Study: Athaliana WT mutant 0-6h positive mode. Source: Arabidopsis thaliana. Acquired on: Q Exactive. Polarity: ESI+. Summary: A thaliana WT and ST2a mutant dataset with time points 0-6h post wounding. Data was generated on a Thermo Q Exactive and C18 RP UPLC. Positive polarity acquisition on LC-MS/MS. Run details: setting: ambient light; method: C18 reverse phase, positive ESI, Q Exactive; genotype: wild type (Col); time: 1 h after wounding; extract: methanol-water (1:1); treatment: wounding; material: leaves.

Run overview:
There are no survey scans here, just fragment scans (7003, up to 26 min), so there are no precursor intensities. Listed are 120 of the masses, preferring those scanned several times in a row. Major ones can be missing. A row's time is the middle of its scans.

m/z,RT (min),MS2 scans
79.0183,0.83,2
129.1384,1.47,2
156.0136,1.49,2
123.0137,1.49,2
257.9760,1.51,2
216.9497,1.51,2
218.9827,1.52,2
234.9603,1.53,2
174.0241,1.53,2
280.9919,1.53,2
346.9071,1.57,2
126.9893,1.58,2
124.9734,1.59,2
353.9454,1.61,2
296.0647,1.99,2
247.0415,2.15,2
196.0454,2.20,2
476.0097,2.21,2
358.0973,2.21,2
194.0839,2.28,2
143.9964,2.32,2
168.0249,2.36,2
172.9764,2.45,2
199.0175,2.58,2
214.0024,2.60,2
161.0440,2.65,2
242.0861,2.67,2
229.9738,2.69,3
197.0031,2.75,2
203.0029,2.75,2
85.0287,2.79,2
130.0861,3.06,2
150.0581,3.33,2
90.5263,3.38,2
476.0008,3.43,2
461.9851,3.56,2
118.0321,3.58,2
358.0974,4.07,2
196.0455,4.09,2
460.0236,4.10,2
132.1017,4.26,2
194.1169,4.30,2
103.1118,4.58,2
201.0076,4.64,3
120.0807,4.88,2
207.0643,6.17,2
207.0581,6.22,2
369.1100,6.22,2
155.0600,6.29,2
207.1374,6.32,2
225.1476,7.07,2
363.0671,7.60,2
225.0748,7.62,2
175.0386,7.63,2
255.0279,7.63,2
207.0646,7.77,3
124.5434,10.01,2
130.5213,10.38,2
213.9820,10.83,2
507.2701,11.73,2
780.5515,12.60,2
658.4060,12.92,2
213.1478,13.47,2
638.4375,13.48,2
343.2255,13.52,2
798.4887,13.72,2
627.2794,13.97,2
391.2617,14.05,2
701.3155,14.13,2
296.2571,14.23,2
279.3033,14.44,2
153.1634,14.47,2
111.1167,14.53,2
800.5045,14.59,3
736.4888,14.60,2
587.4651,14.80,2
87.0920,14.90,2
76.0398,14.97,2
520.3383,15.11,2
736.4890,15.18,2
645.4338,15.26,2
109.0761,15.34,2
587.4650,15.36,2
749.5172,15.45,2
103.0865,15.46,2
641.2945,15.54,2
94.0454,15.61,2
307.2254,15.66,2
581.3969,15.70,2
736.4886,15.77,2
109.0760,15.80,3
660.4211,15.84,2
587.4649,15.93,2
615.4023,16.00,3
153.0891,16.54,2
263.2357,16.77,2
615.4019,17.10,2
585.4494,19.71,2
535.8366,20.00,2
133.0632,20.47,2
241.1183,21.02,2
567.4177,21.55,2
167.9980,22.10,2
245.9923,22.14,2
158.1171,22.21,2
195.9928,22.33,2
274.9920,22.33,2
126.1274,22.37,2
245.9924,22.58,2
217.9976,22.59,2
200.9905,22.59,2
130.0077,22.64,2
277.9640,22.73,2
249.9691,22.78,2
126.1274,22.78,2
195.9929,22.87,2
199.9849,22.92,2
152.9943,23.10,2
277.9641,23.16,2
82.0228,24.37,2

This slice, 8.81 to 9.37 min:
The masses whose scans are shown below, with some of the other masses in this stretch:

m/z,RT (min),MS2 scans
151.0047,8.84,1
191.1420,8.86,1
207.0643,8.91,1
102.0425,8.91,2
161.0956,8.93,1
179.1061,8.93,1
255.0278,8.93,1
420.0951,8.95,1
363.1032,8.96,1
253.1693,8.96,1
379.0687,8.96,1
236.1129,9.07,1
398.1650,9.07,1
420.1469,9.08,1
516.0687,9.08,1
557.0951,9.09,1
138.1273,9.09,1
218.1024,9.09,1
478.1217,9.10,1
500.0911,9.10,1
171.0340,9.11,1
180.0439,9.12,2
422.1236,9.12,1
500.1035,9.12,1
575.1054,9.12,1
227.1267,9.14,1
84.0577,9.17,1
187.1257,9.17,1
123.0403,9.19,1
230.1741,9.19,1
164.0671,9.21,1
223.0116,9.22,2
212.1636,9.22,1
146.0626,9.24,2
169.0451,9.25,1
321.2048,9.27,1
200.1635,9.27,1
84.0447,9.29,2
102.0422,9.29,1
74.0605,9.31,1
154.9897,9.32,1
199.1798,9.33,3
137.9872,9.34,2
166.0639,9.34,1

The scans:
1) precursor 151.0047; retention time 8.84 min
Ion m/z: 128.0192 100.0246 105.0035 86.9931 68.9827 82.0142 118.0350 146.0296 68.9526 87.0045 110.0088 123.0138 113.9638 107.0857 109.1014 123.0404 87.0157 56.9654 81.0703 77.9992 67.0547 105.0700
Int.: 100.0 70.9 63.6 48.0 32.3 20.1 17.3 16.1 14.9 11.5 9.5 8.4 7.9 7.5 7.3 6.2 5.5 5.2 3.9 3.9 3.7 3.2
No confident formula. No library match.

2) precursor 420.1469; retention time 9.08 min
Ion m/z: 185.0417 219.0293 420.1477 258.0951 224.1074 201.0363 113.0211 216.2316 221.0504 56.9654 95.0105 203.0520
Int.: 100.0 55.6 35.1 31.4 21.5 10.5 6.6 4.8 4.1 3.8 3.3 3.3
Likely 8-methylthiooctylglucosinolate, CSCCCCCCCCC(=NO)SC1OC(CO)C(O)C(O)C1O or a close isomer (C16H31NO6S2, [M+Na]+). Estimated probability 0.88. Likely class: Organooxygen compounds.
Assigned peaks:
420.1477 precursor
216.2316 C13H30NO+
201.0363 C12H9OS+
113.0211 C3H6NaO3+
Ranked candidates for C16H31NO6S2 [M+Na]+:
8-methylthiooctylglucosinolate, CSCCCCCCCCC(=NO)SC1OC(CO)C(O)C(O)C1O 0.35
other 0.65

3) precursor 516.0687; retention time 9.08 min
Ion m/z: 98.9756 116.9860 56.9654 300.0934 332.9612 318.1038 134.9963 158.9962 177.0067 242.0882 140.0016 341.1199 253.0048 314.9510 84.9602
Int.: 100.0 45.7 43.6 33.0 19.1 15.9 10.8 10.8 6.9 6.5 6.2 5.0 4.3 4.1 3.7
Reads as calcium adduct ion (CaC18H23N3O10Cl+). Estimated probability 0.51.

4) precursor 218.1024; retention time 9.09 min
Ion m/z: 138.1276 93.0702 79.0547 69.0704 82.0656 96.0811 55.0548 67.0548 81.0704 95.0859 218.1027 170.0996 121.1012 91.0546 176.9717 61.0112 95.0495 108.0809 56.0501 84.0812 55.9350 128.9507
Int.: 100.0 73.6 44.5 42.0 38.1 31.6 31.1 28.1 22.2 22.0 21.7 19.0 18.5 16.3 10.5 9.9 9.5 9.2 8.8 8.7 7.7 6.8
Likely formula C10H19NS2 ([M+H]+, ion C10H20NS2+). Estimated probability 0.84.
Assigned peaks:
218.1027 precursor
170.0996 C9H16NS+ (CH4S lost)
138.1276 C9H16N+ (CH4S2 lost)
121.1012 C9H13+
108.0809 C7H10N+
96.0811 C6H10N+
95.0859 C7H11+
93.0702 C7H9+
91.0546 C7H7+
84.0812 C5H10N+
82.0656 C5H8N+
81.0704 C6H9+
79.0547 C6H7+
69.0704 C5H9+
67.0548 C5H7+
61.0112 C2H5S+
56.0501 C3H6N+
55.0548 C4H7+

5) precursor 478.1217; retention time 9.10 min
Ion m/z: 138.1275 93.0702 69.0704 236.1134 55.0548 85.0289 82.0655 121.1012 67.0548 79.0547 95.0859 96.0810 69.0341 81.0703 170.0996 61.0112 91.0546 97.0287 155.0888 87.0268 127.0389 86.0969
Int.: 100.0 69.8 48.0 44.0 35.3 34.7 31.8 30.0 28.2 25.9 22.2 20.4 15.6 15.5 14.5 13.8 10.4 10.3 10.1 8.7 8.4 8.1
Likely (Methylsulfanyl)octyl glucosinolate, CSCCCCCCCCC(=NOS(=O)(=O)O)SC1OC(CO)C(O)C(O)C1O or a close isomer (C16H31NO9S3, [M+H]+). Estimated probability 0.84.
Assigned peaks:
170.0996 C9H16NS+
155.0888 C9H15S+
138.1275 C9H16N+
127.0389 C6H7O3+
121.1012 C9H13+
97.0287 C5H5O2+
96.0810 C6H10N+
95.0859 C7H11+
93.0702 C7H9+
91.0546 C7H7+
87.0268 C4H7S+
86.0969 C5H12N+
85.0289 C4H5O2+
82.0655 C5H8N+
81.0703 C6H9+
79.0547 C6H7+
69.0704 C5H9+
69.0341 C4H5O+
67.0548 C5H7+
61.0112 C2H5S+
55.0548 C4H7+
Ranked candidates for C16H31NO9S3 [M+H]+:
(Methylsulfanyl)octyl glucosinolate, CSCCCCCCCCC(=NOS(=O)(=O)O)SC1OC(CO)C(O)C(O)C1O 0.27
other 0.73

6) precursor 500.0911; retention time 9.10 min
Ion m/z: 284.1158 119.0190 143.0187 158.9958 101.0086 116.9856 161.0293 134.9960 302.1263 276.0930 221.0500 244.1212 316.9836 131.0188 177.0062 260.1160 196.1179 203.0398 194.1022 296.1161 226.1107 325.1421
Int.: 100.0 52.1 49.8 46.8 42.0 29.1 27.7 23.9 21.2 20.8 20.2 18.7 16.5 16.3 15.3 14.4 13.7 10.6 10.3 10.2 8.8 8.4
No confident formula. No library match.

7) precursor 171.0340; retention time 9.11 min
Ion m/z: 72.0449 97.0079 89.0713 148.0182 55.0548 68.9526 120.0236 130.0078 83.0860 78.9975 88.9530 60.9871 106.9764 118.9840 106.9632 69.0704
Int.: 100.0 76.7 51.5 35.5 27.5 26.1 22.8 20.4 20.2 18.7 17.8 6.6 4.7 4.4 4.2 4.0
Low-mass fragments fit 55.0548 C4H7+. No confident formula. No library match.

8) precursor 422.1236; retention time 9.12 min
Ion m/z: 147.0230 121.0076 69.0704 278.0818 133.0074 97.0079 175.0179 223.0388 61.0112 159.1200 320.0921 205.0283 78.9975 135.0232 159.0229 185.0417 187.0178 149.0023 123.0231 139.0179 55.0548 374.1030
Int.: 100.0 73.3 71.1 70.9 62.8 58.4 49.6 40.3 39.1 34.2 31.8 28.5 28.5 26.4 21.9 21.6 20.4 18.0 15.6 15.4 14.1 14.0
Low-mass fragments fit 69.0704 C5H9+, 55.0548 C4H7+. No confident formula. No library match.

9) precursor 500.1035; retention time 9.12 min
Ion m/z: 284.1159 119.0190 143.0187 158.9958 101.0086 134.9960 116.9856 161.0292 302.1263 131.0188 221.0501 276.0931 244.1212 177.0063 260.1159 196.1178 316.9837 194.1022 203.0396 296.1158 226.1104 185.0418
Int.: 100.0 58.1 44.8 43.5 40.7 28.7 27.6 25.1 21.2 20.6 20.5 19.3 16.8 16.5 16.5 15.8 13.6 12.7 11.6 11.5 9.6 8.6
Comes out with scan 5, and together they fit one molecule, C16H31NO9S3, as [M+H]+ there and [M+Na]+ here. Likely (Methylsulfanyl)octyl glucosinolate, CSCCCCCCCCC(=NOS(=O)(=O)O)SC1OC(CO)C(O)C(O)C1O or a close isomer (C16H31NO9S3, [M+Na]+). Another ion of the same compound would help confirm this. Estimated probability 0.77.
Assigned peaks:
316.9837 C8H13O7S3+
296.1158 C11H22NO6S+
284.1159 C10H22NO6S+
226.1104 C8H20NO4S+
196.1178 C7H18NO5+
194.1022 C7H16NO5+
158.9958 C2H7O6S+

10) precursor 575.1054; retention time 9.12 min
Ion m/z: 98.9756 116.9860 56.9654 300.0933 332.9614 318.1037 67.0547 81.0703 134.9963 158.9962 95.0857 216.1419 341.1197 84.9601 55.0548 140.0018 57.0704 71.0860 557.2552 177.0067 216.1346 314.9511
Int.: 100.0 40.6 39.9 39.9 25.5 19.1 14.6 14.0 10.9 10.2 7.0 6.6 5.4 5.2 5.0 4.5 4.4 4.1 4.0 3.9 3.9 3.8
Low-mass fragments fit 95.0857 C7H11+, 81.0703 C6H9+, 67.0547 C5H7+, 55.0548 C4H7+. No confident formula. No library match.

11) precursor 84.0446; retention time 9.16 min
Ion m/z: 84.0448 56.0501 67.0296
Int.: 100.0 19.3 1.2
Best ion formula, uncertain: C4H6NO+. This scan alone may not settle the call. Estimated probability 0.81.
Assigned peaks:
84.0448 precursor
56.0501 C3H6N+ (CO lost)

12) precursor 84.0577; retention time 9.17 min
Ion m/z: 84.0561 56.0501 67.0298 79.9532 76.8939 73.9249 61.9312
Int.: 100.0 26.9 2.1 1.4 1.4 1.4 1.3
Likely formula C3H5N3 ([M+H]+, ion C3H6N3+).

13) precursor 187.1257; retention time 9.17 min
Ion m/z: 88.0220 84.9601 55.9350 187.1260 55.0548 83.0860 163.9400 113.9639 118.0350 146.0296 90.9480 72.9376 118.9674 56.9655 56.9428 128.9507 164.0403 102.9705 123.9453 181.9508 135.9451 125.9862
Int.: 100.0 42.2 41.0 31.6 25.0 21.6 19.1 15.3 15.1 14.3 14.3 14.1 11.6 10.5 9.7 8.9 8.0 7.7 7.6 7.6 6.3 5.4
Best ion formula, uncertain: C9H19N2S+. Another ion of the same compound would help confirm this. Some main peaks are unassigned, so the spectrum may be mixed.

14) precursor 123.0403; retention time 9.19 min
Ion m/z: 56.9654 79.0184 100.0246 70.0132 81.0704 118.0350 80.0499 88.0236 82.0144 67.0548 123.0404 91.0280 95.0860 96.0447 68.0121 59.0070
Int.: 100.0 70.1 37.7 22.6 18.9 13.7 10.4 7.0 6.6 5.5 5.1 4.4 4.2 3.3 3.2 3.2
Low-mass fragments fit 67.0548 C5H7+. No confident formula. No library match.

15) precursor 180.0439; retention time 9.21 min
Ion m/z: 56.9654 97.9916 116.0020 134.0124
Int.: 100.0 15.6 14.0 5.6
Reads as calcium adduct ion (CaC6H10N3O+). Estimated probability 0.90.

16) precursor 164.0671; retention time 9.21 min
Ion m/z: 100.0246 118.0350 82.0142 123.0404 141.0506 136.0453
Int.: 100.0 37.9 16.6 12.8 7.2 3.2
Reads as magnesium adduct ion (MgC6H10N3O+). Estimated probability 0.56.

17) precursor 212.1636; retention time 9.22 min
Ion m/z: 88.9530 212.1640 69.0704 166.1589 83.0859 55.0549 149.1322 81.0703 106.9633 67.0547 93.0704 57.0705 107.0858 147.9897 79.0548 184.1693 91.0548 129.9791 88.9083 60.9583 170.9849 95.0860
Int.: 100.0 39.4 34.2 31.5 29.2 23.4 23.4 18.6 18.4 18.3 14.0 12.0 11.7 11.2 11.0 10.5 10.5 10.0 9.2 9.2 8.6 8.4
Ion formula C12H22NO2+; adduct and structure open. Estimated probability 0.99.
Assigned peaks:
212.1640 precursor
184.1693 C11H22NO+ (CO lost)
166.1589 C11H20N+ (CH2O2 lost)
149.1322 C11H17+ (CH5NO2 lost)
107.0858 C8H11+
95.0860 C7H11+
93.0704 C7H9+
91.0548 C7H7+
83.0859 C6H11+
81.0703 C6H9+
79.0548 C6H7+
69.0704 C5H9+
67.0547 C5H7+
57.0705 C4H9+
55.0549 C4H7+

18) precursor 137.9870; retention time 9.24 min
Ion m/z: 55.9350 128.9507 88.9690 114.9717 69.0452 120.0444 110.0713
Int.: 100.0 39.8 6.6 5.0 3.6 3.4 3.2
Likely inorganic or metal-containing ion. Estimated probability 0.80.

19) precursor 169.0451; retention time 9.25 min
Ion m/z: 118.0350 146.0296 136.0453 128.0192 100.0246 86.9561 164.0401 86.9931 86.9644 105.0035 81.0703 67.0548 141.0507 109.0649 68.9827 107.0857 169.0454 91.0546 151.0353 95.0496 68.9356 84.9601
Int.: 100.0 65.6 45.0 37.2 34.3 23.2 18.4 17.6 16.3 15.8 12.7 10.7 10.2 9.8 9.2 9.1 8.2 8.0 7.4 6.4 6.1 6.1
Reads as magnesium adduct ion (MgC5H9N2O3+). This scan alone may not settle the call. Estimated probability 0.83.

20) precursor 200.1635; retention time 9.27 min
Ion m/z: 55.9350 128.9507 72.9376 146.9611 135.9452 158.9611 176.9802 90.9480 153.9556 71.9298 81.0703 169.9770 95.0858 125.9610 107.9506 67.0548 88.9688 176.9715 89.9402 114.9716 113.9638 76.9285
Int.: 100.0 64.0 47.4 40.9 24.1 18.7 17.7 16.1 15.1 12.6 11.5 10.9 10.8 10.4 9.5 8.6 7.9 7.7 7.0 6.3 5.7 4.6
Best ion formula, uncertain: C11H22NO2+. This spectrum alone may not be enough to confirm it. Some main peaks are unassigned, so the spectrum may be mixed.

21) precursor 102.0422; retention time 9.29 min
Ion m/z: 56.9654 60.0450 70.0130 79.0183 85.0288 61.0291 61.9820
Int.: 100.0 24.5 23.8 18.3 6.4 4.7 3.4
Low-mass fragments fit 60.0450 C2H6NO+. No confident formula. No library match.

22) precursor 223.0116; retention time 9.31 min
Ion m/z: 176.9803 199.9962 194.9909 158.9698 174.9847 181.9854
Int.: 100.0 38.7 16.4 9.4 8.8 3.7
Likely metal adduct ion. Estimated probability 0.66.

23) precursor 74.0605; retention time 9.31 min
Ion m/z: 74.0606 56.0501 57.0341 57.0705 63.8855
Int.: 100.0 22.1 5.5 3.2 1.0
Best ion formula, uncertain: C3H8NO+. Estimated probability 0.89.
Assigned peaks:
74.0606 precursor
57.0341 C3H5O+ (NH3 lost)
56.0501 C3H6N+ (H2O lost)
Ranked candidates for C3H7NO [M+H]+:
2-aminoprop-2-en-1-ol, C=C(N)CO 0.15
N-Methylacetamide, CNC(C)=O 0.11
Propanamide, CCC(N)=O 0.09
3-aminoprop-2-en-1-ol, NC=CCO 0.08
Aminoacetone, CC(=O)CN 0.07
other 0.50

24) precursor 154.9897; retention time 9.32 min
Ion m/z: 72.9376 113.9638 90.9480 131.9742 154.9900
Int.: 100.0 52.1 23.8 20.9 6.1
Likely inorganic or metal-containing ion. Estimated probability 0.80.

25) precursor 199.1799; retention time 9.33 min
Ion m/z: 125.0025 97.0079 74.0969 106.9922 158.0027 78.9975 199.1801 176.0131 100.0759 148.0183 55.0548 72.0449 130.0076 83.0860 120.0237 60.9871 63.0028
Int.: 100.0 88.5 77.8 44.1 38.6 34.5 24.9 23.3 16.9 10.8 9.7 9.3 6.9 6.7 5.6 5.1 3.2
Likely formula C11H22N2O ([M+H]+, ion C11H23N2O+). Some main peaks are unassigned, so the spectrum may be mixed.

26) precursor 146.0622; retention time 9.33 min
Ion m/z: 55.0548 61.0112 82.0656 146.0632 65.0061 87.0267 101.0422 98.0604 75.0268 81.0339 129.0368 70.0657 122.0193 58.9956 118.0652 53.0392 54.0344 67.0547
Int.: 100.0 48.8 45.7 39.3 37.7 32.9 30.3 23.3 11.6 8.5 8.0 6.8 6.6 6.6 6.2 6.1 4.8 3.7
Likely formula C6H11NOS ([M+H]+, ion C6H12NOS+). Estimated probability 0.85.
Assigned peaks:
146.0632 precursor
129.0368 C6H9OS+ (NH3 lost)
101.0422 C5H9S+ (CH3NO lost)
98.0604 C5H8NO+ (CH4S lost)
87.0267 C4H7S+ (C2H5NO lost)
82.0656 C5H8N+ (CH4OS lost)
81.0339 C5H5O+
75.0268 C3H7S+ (C3H5NO lost)
70.0657 C4H8N+ (C2H4OS lost)
65.0061 CH5OS+ (C5H7N lost)
61.0112 C2H5S+ (C4H7NO lost)
58.9956 C2H3S+ (C4H9NO lost)
55.0548 C4H7+ (C2H5NOS lost)
54.0344 C3H4N+ (C3H8OS lost)
53.0392 C4H5+ (C2H7NOS lost)

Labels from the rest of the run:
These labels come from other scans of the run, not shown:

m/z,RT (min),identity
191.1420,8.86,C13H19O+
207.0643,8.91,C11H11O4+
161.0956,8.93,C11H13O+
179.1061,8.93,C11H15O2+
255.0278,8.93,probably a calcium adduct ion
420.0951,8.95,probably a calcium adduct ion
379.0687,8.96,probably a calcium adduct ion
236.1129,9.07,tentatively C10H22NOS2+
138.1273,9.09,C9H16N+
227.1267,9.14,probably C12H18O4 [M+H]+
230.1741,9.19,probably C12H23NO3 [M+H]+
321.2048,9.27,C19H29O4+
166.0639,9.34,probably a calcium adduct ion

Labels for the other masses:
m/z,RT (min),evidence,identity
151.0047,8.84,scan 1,unknown
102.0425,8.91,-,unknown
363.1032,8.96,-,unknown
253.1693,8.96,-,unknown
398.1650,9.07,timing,probably [M+H]+ of the molecule that gives 420.1469 (likely 8-methylthiooctylglucosinolate or an isomer)
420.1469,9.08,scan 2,"likely 8-methylthiooctylglucosinolate or an isomer, C16H31NO6S2 [M+Na]+"
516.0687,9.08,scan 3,probably a calcium adduct ion
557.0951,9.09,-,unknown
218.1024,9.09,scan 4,probably C10H19NS2 [M+H]+
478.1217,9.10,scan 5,"likely (Methylsulfanyl)octyl glucosinolate or an isomer, C16H31NO9S3 [M+H]+"
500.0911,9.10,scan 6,unknown
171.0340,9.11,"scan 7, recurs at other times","unknown (perhaps background, or a peak's tail)"
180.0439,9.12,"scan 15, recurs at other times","probably a calcium adduct ion (perhaps background, or a peak's tail)"
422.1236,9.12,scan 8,unknown
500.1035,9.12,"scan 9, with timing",probably [M+Na]+ of the molecule that gives 478.1217 (likely (Methylsulfanyl)octyl glucosinolate or an isomer)
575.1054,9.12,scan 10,unknown
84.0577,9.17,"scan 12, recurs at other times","probably C3H5N3 [M+H]+ (perhaps background, or a peak's tail)"
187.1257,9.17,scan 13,tentatively C9H19N2S+ (the spectrum may be mixed)
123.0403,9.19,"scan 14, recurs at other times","unknown (perhaps background, or a peak's tail)"
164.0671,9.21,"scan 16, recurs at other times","probably a magnesium adduct ion (perhaps background, or a peak's tail)"
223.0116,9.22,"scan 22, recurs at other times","probably a metal adduct ion (perhaps background, or a peak's tail)"
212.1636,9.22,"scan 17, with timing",probably [M+H-H2O]+ of the molecule that gives 230.1741 (C12H23NO3)
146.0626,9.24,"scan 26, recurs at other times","probably C6H11NOS [M+H]+ (perhaps background, or a peak's tail)"
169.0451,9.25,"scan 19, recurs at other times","probably a magnesium adduct ion (perhaps background, or a peak's tail)"
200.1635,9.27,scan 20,tentatively C11H22NO2+ (the spectrum may be mixed)
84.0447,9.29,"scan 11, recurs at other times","tentatively C4H6NO+ (perhaps background, or a peak's tail)"
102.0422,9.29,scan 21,unknown
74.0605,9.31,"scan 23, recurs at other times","tentatively C3H8NO+ (perhaps background, or a peak's tail)"
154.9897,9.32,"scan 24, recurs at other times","probably an inorganic or metal-containing ion (perhaps background, or a peak's tail)"
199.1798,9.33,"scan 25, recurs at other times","probably C11H22N2O [M+H]+ (the spectrum may be mixed) (perhaps background, or a peak's tail)"
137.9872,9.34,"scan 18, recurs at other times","probably an inorganic or metal-containing ion (perhaps background, or a peak's tail)"

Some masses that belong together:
- At 9.08 min, 2 masses probably come from one molecule, likely 8-methylthiooctylglucosinolate or an isomer (C16H31NO6S2): 420.1469 [M+Na]+ and 398.1650 [M+H]+.
- At 9.10 min, 2 masses probably come from one molecule, likely (Methylsulfanyl)octyl glucosinolate or an isomer (C16H31NO9S3): 478.1217 [M+H]+ and 500.1035 [M+Na]+.
- At 9.19 min, 2 masses probably come from one molecule, C12H23NO3: 230.1741 [M+H]+ and 212.1636 [M+H-H2O]+.